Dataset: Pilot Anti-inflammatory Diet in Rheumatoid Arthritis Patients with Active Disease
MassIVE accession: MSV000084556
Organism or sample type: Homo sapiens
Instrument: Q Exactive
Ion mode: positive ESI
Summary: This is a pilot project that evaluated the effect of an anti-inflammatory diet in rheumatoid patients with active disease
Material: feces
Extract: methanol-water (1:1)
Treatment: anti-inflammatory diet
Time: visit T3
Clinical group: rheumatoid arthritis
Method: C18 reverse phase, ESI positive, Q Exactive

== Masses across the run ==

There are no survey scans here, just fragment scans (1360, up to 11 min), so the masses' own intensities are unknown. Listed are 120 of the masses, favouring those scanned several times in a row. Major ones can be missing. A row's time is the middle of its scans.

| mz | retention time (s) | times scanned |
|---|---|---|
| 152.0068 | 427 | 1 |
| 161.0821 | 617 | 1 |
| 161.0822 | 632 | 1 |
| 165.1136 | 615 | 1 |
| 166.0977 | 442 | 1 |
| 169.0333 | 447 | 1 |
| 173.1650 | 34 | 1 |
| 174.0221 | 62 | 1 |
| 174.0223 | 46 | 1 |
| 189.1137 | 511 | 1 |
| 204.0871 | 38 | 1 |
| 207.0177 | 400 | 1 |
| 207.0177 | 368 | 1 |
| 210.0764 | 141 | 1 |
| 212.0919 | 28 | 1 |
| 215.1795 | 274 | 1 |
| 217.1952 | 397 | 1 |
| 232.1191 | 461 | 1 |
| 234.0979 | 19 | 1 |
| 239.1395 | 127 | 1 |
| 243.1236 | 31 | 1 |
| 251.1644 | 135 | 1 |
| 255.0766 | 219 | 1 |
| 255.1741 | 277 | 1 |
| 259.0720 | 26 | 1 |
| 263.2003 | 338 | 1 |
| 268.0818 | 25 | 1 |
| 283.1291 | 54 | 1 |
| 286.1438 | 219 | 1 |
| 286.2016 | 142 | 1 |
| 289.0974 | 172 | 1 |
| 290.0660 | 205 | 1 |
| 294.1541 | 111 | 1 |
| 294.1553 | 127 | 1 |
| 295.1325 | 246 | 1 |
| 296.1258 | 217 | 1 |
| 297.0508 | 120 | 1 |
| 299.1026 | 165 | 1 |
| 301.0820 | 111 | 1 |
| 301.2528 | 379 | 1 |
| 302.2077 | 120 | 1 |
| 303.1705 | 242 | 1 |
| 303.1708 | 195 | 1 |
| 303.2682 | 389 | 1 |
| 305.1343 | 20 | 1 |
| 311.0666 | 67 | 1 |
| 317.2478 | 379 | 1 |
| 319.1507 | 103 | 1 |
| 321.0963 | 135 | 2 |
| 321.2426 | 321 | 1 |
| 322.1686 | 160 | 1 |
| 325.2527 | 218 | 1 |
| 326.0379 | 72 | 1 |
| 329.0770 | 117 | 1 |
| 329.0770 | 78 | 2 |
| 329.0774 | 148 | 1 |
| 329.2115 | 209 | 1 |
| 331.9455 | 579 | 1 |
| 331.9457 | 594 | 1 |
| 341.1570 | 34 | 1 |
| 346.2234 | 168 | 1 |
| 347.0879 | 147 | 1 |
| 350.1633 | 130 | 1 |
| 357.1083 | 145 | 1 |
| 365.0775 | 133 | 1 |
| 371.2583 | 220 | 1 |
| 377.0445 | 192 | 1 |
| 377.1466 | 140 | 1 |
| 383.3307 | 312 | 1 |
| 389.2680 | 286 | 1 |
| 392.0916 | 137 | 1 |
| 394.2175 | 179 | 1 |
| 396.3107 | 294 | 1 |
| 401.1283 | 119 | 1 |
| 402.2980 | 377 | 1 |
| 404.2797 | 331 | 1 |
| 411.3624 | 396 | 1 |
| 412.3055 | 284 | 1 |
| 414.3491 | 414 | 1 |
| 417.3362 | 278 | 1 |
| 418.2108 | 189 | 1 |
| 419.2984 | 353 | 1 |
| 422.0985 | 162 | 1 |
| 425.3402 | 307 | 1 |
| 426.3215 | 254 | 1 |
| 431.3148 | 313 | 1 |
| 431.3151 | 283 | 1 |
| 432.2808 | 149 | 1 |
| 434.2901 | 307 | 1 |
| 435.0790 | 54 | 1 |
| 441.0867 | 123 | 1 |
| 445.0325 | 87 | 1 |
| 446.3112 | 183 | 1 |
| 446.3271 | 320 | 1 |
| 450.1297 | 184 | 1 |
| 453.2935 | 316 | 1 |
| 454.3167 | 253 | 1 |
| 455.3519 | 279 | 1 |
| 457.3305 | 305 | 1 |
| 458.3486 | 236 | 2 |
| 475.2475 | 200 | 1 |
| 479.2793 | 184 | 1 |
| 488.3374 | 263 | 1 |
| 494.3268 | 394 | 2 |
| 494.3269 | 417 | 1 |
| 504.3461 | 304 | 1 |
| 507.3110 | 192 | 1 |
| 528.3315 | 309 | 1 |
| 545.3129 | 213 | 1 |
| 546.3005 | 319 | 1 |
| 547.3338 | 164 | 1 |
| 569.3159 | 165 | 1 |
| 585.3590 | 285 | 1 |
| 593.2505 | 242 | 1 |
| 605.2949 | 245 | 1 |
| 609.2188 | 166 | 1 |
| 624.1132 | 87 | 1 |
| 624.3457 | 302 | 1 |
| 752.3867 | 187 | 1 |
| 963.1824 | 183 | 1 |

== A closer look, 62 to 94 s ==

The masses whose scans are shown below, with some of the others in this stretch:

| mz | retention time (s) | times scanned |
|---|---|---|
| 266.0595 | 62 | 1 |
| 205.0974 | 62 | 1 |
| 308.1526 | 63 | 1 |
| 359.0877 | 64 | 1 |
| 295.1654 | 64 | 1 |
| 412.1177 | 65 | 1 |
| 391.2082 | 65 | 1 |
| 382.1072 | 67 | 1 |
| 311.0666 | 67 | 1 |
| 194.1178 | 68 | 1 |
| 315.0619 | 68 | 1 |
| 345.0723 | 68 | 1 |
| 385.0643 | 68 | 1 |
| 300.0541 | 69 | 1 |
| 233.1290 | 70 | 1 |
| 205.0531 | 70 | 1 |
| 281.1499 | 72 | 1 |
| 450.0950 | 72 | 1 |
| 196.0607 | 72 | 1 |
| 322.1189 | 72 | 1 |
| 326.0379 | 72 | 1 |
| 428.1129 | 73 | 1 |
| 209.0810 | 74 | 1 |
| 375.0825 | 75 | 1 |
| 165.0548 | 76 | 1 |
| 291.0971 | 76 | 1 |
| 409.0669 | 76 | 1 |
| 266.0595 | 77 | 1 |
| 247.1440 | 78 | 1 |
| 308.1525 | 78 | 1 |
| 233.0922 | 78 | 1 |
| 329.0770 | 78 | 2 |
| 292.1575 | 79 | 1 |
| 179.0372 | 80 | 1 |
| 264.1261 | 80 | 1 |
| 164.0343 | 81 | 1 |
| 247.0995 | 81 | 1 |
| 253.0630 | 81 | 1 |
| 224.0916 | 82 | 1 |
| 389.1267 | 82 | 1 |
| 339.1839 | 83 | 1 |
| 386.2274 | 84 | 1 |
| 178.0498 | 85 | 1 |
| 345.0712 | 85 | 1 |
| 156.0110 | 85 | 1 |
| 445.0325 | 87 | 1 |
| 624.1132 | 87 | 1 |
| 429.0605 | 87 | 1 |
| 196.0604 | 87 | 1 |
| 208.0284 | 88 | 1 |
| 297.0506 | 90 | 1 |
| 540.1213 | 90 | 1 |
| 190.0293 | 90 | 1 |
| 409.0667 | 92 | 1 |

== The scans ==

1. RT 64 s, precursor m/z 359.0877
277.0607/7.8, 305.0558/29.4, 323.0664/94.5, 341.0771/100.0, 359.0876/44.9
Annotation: Ion C17H15N2O7+; neutral C17H14N2O7, RDBE 12; structure open.

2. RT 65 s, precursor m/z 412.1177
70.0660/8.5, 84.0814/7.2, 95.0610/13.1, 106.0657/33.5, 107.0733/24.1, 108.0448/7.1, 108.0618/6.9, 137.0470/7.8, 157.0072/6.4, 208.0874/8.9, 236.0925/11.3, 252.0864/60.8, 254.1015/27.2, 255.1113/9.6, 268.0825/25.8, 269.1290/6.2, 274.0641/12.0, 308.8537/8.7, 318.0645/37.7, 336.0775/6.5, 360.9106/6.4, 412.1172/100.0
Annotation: Ranked ion formulas (unconfirmed): C17H22N3O7S+ 0.62. The first would be C17H21N3O7S as [M+H]+. If C17H22N3O7S+: fragment formulas: 318.0645 C12H16NO7S+, 252.0864 C12H14NO5+, 106.0657 C7H8N+.

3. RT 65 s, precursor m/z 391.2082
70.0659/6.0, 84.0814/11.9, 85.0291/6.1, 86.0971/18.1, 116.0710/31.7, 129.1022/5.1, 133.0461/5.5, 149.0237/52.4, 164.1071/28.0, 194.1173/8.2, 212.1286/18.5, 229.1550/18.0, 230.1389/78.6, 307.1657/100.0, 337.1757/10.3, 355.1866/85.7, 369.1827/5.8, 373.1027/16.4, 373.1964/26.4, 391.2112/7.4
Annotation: Ion C17H31N2O8+, likely [M+H]+ of C17H30N2O8; structure open.
Candidates for C17H30N2O8 [M+H]+, with the chance of each: CC(C)CC(NCC(=O)C(O)C(O)C(O)CO)C(=O)N1CCCC1C(=O)O (in silico), p=0.15; other, p=0.85

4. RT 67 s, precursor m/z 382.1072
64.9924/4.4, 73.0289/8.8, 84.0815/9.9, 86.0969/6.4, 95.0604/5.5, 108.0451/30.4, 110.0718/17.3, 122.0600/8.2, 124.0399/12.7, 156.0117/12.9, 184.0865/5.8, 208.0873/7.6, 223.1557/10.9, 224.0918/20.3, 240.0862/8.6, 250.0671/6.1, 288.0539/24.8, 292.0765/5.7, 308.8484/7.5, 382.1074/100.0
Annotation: Ion C16H20N3O6S+, likely [M+H]+ of C16H19N3O6S; structure open. Likely class: Benzene and substituted derivatives.
Candidates for C16H19N3O6S [M+H]+, with the chance of each: O=S(=O)(Nc1ccccn1)c1ccc(NC2OCC(O)C(O)C2O)cc1 (in silico), p=0.22; O=S(=O)(Nc1ccccn1)c1ccc(N=CC(O)C(O)C(O)CO)cc1, p=0.05; other, p=0.73

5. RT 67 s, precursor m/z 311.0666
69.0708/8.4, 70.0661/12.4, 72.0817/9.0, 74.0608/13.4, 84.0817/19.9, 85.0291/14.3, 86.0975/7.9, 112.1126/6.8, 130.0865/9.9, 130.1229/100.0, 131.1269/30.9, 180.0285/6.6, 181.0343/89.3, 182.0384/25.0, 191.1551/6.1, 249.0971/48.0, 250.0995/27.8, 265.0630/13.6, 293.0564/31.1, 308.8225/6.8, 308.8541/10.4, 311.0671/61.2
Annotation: Losses from the precursor: H2O to 293.0564. Tentative composition C16H11N2O5+. This ion alone may not settle the call.

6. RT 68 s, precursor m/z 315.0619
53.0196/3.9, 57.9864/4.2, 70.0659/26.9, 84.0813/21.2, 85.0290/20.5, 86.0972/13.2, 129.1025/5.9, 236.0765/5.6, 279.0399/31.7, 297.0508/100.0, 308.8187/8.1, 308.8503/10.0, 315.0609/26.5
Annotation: Losses from the precursor: H2O to 297.0508. Fragments: 297.0508 C15H9N2O5+, 85.0290 C4H5O2+. Tentative composition C15H11N2O6+.

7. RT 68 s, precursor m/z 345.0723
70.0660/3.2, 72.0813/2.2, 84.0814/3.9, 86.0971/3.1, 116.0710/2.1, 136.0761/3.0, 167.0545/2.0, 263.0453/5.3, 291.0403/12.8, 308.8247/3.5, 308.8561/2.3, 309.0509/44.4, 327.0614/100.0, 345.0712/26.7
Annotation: Losses from the precursor: H2O to 327.0614, 2 H2O to 309.0509, 3 H2O to 291.0403. Tentative composition C16H13N2O7+.

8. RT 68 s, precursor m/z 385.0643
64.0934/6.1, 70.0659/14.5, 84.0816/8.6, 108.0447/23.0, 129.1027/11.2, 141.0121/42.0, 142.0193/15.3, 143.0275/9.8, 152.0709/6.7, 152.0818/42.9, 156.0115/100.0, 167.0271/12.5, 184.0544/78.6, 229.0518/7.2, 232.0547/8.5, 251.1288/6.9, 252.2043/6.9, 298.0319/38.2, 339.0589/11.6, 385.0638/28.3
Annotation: Losses from the precursor: CH2O2 to 339.0589. Small ions: 152.0818 C7H10N3O+, 129.1027 C6H13N2O+, 108.0447 C6H6NO+, 84.0816 C5H10N+, 70.0659 C4H8N+. Ranked ion formulas (unconfirmed): C14H17N4O5S2+ 0.17.

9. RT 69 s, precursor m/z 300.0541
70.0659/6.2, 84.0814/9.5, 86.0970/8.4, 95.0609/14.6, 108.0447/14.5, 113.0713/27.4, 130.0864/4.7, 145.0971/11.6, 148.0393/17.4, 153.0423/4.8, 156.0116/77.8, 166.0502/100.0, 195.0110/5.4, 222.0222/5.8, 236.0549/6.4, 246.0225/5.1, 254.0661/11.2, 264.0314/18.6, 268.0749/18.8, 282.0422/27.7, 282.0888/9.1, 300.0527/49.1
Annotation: Small ions: 108.0447 C6H6NO+, 95.0609 C5H7N2+, 86.0970 C5H12N+, 84.0814 C5H10N+, 70.0659 C4H8N+. Ranked ion formulas (unconfirmed): C12H14NO6S+ 0.20.

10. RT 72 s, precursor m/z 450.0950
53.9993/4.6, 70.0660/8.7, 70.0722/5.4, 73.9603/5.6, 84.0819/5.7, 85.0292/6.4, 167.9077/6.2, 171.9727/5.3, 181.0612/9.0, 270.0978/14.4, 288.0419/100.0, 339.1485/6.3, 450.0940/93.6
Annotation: Losses from the precursor: C6H10O5 to 288.0419. Small ions: 85.0292 C4H5O2+.

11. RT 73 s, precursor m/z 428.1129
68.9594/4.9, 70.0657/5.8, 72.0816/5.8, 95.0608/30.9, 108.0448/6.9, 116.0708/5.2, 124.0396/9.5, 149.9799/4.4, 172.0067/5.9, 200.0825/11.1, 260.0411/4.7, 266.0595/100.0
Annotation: Losses from the precursor: C6H10O5 to 266.0595. Small ions: 124.0396 C6H6NO2+, 116.0708 C5H10NO2+, 108.0448 C6H6NO+, 95.0608 C5H7N2+, 70.0657 C4H8N+. Ranked ion formulas (unconfirmed): C17H22N3O8S+ 0.44.

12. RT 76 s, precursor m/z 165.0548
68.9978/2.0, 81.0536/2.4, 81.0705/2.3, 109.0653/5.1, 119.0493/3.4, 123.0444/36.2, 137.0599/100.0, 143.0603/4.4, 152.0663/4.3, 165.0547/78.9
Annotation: Ion formula C9H9O3+; adduct and structure open.

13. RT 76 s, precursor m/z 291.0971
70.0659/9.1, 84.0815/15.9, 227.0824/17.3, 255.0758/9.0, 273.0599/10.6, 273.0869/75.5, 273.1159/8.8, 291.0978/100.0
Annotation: Ion C14H15N2O5+, likely [M+H]+ of C14H14N2O5; structure open.

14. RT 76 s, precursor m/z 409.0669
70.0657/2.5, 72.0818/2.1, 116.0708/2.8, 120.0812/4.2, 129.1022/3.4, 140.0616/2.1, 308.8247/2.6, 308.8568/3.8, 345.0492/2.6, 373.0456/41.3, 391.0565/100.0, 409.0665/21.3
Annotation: Losses from the precursor: H2O to 391.0565, 2 H2O to 373.0456. Ranked ion formulas (unconfirmed): C20H13N2O8+ 0.86. The first would be C20H12N2O8 as [M+H]+.

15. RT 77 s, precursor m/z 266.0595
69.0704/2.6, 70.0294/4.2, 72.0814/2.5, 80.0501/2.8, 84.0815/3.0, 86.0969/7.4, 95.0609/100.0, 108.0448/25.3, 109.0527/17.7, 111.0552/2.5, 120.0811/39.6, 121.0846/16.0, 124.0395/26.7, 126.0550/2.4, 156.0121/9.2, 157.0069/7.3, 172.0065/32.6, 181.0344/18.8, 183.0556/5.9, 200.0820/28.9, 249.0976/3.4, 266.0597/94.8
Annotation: Tentatively 3-amino-4-hydroxy-N-pyridin-2-ylbenzenesulfonamide, Nc1cc(S(=O)(=O)Nc2ccccn2)ccc1O or a related isomer (C11H11N3O3S, [M+H]+).

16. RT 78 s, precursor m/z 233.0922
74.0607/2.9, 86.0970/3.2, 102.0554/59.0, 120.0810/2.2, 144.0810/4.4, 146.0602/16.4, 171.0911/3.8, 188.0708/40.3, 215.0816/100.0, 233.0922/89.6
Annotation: Fragments: 215.0816 C12H11N2O2+, 188.0708 C11H10NO2+, 146.0602 C9H8NO+, 144.0810 C10H10N+, 102.0554 C4H8NO2+. Ion C12H13N2O3+, likely [M+H]+ of C12H12N2O3; structure open.
Candidates for C12H12N2O3 [M+H]+, with the chance of each: O=CNC(Cc1c[nH]c2ccccc12)C(=O)O, p=0.07; nalidixic acid, CCn1cc(C(=O)O)c(=O)c2ccc(C)nc21, p=0.05; other, p=0.88

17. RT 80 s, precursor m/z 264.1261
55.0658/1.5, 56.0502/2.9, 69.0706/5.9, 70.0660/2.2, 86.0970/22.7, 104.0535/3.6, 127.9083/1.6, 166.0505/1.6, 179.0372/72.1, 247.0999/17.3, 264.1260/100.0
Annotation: Losses from the precursor: NH3 to 247.0999. [M+H]+ of C14H18ClN3, probably Didesethyl Chloroquine, CC(CCCN)Nc1ccnc2cc(Cl)ccc12.
Candidates for C14H18ClN3 [M+H]+, with the chance of each: Didesethyl Chloroquine, CC(CCCN)Nc1ccnc2cc(Cl)ccc12, p=0.84; other, p=0.16

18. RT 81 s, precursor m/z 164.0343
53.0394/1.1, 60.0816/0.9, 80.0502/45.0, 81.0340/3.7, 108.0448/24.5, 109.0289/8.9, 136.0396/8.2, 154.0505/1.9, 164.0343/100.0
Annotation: Peaks explained: 136.0396 C7H6NO2+, 109.0289 C6H5O2+, 108.0448 C6H6NO+, 80.0502 C5H6N+. Ion formula C8H6NO3+; adduct and structure open.

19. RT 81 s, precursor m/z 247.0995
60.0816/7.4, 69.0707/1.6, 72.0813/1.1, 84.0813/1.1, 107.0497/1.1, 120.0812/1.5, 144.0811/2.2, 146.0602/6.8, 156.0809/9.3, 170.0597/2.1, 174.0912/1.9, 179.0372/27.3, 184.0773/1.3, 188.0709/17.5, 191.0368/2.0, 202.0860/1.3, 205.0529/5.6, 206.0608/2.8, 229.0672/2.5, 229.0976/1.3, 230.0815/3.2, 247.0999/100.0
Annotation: Elutes with scan 17, and together they fit one molecule, C14H18ClN3, as [M+H]+ there and [M+H-NH3]+ here. Going by this scan only: Probably not a sample metabolite as such: calcium adduct ion, CaC11H17N3O+.

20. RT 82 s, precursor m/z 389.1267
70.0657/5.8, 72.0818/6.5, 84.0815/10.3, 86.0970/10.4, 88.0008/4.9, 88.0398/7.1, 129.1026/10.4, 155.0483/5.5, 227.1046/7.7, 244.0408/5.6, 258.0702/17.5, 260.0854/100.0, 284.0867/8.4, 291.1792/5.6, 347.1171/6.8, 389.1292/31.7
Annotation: Losses from the precursor: C5H7NO3 to 260.0854. Small ions: 129.1026 C6H13N2O+, 88.0398 C3H6NO2+, 86.0970 C5H12N+, 84.0815 C5H10N+, 70.0657 C4H8N+.

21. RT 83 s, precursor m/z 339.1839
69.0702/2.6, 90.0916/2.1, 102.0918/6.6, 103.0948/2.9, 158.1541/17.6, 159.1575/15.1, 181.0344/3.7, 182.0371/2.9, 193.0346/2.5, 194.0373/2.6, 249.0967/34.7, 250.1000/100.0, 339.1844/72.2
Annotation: Small ions: 158.1541 C9H20NO+, 102.0918 C5H12NO+.

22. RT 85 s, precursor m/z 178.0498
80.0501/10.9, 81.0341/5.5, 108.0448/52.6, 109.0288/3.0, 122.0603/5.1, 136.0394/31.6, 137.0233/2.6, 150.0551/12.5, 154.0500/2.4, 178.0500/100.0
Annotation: Peaks explained: 150.0551 C8H8NO2+, 136.0394 C7H6NO2+, 122.0603 C7H8NO+, 108.0448 C6H6NO+, 81.0341 C5H5O+, 80.0501 C5H6N+. Ion formula C9H8NO3+; adduct and structure open.

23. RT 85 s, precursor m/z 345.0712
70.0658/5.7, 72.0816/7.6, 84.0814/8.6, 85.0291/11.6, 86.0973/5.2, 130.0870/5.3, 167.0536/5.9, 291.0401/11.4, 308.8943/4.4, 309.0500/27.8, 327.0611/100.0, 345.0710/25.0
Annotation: Losses from the precursor: H2O to 327.0611, 2 H2O to 309.0500, 3 H2O to 291.0401. Assigned product ions: 327.0611 C16H11N2O6+, 309.0500 C16H9N2O5+, 85.0291 C4H5O2+. Tentative composition C16H13N2O7+.

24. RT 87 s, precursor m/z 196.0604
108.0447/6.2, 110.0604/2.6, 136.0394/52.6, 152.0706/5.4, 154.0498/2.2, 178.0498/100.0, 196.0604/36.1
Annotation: Ion C9H10NO4+, likely [M+H]+ of C9H9NO4; structure open.

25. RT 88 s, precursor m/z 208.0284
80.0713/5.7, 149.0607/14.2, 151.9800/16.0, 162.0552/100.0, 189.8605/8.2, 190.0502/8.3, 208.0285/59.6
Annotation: Probably not a sample metabolite as such: calcium adduct ion, CaC8H10NO3+.

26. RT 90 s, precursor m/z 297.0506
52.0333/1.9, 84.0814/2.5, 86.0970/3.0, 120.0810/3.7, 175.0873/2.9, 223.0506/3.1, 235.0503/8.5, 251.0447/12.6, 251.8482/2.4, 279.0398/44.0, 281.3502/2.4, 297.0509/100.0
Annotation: Losses from the precursor: H2O to 279.0398, CH2O2 to 251.0447. Tentative composition C15H9N2O5+. This ion alone may not settle the call.

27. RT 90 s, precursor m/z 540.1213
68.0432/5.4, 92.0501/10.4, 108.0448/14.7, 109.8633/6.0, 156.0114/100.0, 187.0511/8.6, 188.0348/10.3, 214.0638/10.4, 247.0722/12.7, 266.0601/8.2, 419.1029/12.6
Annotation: Ion C21H26N5O8S2+, likely [M+H]+ of C21H25N5O8S2; structure open.

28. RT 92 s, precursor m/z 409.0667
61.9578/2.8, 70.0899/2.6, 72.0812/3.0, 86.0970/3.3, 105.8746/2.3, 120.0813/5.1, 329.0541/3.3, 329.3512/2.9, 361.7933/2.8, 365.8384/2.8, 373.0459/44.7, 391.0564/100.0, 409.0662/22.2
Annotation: Losses from the precursor: H2O to 391.0564, 2 H2O to 373.0459. Small ions: 120.0813 C8H10N+. Ranked ion formulas (unconfirmed): C20H13N2O8+ 0.83. The first would be C20H12N2O8 as [M+H]+.

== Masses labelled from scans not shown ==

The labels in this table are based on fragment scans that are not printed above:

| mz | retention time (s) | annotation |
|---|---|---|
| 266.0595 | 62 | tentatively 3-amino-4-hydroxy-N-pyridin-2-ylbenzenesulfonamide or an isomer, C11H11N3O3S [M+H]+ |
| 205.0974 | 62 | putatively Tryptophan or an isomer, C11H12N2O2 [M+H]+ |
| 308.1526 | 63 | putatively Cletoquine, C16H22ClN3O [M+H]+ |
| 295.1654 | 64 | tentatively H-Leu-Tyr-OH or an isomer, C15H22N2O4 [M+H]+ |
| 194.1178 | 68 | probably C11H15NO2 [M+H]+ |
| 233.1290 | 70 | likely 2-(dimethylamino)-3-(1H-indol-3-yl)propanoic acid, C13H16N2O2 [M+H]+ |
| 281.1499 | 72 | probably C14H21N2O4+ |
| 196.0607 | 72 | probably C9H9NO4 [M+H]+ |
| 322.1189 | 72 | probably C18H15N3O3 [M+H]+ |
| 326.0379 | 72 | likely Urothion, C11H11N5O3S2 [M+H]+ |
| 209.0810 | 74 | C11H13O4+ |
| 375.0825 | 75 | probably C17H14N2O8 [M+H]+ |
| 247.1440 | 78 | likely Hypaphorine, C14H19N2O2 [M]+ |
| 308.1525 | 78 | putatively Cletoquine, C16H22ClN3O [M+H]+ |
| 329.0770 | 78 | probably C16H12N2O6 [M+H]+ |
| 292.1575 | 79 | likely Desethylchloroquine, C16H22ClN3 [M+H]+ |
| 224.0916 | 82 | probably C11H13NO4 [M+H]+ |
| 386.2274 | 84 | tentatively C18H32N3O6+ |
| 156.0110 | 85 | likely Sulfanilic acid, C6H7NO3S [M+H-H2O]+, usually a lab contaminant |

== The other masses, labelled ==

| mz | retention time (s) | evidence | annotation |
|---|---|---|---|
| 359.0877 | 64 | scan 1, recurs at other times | C17H15N2O7+ (perhaps background, or a peak's tail) |
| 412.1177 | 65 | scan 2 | unassigned |
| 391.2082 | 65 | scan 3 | probably C17H30N2O8 [M+H]+ |
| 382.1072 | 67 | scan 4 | probably C16H19N3O6S [M+H]+ |
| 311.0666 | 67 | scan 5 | tentatively C16H11N2O5+ |
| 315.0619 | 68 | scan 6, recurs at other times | tentatively C15H11N2O6+ (perhaps background, or a peak's tail) |
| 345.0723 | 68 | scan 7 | tentatively C16H13N2O7+ |
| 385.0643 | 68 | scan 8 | unassigned |
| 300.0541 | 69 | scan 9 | unassigned |
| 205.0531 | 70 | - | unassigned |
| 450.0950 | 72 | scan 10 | unassigned |
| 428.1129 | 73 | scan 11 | unassigned |
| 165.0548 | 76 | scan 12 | C9H9O3+ |
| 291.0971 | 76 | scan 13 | probably C14H14N2O5 [M+H]+ |
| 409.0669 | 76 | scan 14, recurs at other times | unassigned (perhaps background, or a peak's tail) |
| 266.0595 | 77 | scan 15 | tentatively 3-amino-4-hydroxy-N-pyridin-2-ylbenzenesulfonamide or an isomer, C11H11N3O3S [M+H]+ |
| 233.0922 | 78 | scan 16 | probably C12H12N2O3 [M+H]+ |
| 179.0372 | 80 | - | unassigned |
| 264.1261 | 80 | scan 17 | likely Didesethyl Chloroquine, C14H18ClN3 [M+H]+ |
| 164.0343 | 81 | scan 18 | C8H6NO3+ |
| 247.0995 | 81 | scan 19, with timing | probably [M+H-NH3]+ of the molecule that gives 264.1261 (likely Didesethyl Chloroquine) |
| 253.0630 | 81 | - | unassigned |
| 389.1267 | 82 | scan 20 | unassigned |
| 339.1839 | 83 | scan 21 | unassigned |
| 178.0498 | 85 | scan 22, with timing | probably [M+H-H2O]+ of the molecule that gives 196.0604 (C9H9NO4) |
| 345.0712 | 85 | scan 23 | tentatively C16H13N2O7+ |
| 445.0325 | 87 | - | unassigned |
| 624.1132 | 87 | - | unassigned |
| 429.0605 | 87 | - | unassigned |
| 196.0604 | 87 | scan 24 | probably C9H9NO4 [M+H]+ |
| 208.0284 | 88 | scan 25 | probably a calcium adduct ion |
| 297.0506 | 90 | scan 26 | tentatively C15H9N2O5+ |
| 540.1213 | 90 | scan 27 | probably C21H25N5O8S2 [M+H]+ |
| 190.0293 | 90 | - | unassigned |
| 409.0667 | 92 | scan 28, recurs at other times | unassigned (perhaps background, or a peak's tail) |

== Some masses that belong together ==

- At 80 s, 2 masses probably come from one molecule, likely Didesethyl Chloroquine (C14H18ClN3): 264.1261 [M+H]+ and 247.0995 [M+H-NH3]+.
- At 87 s, 2 masses probably come from one molecule, C9H9NO4: 196.0604 [M+H]+ and 178.0498 [M+H-H2O]+.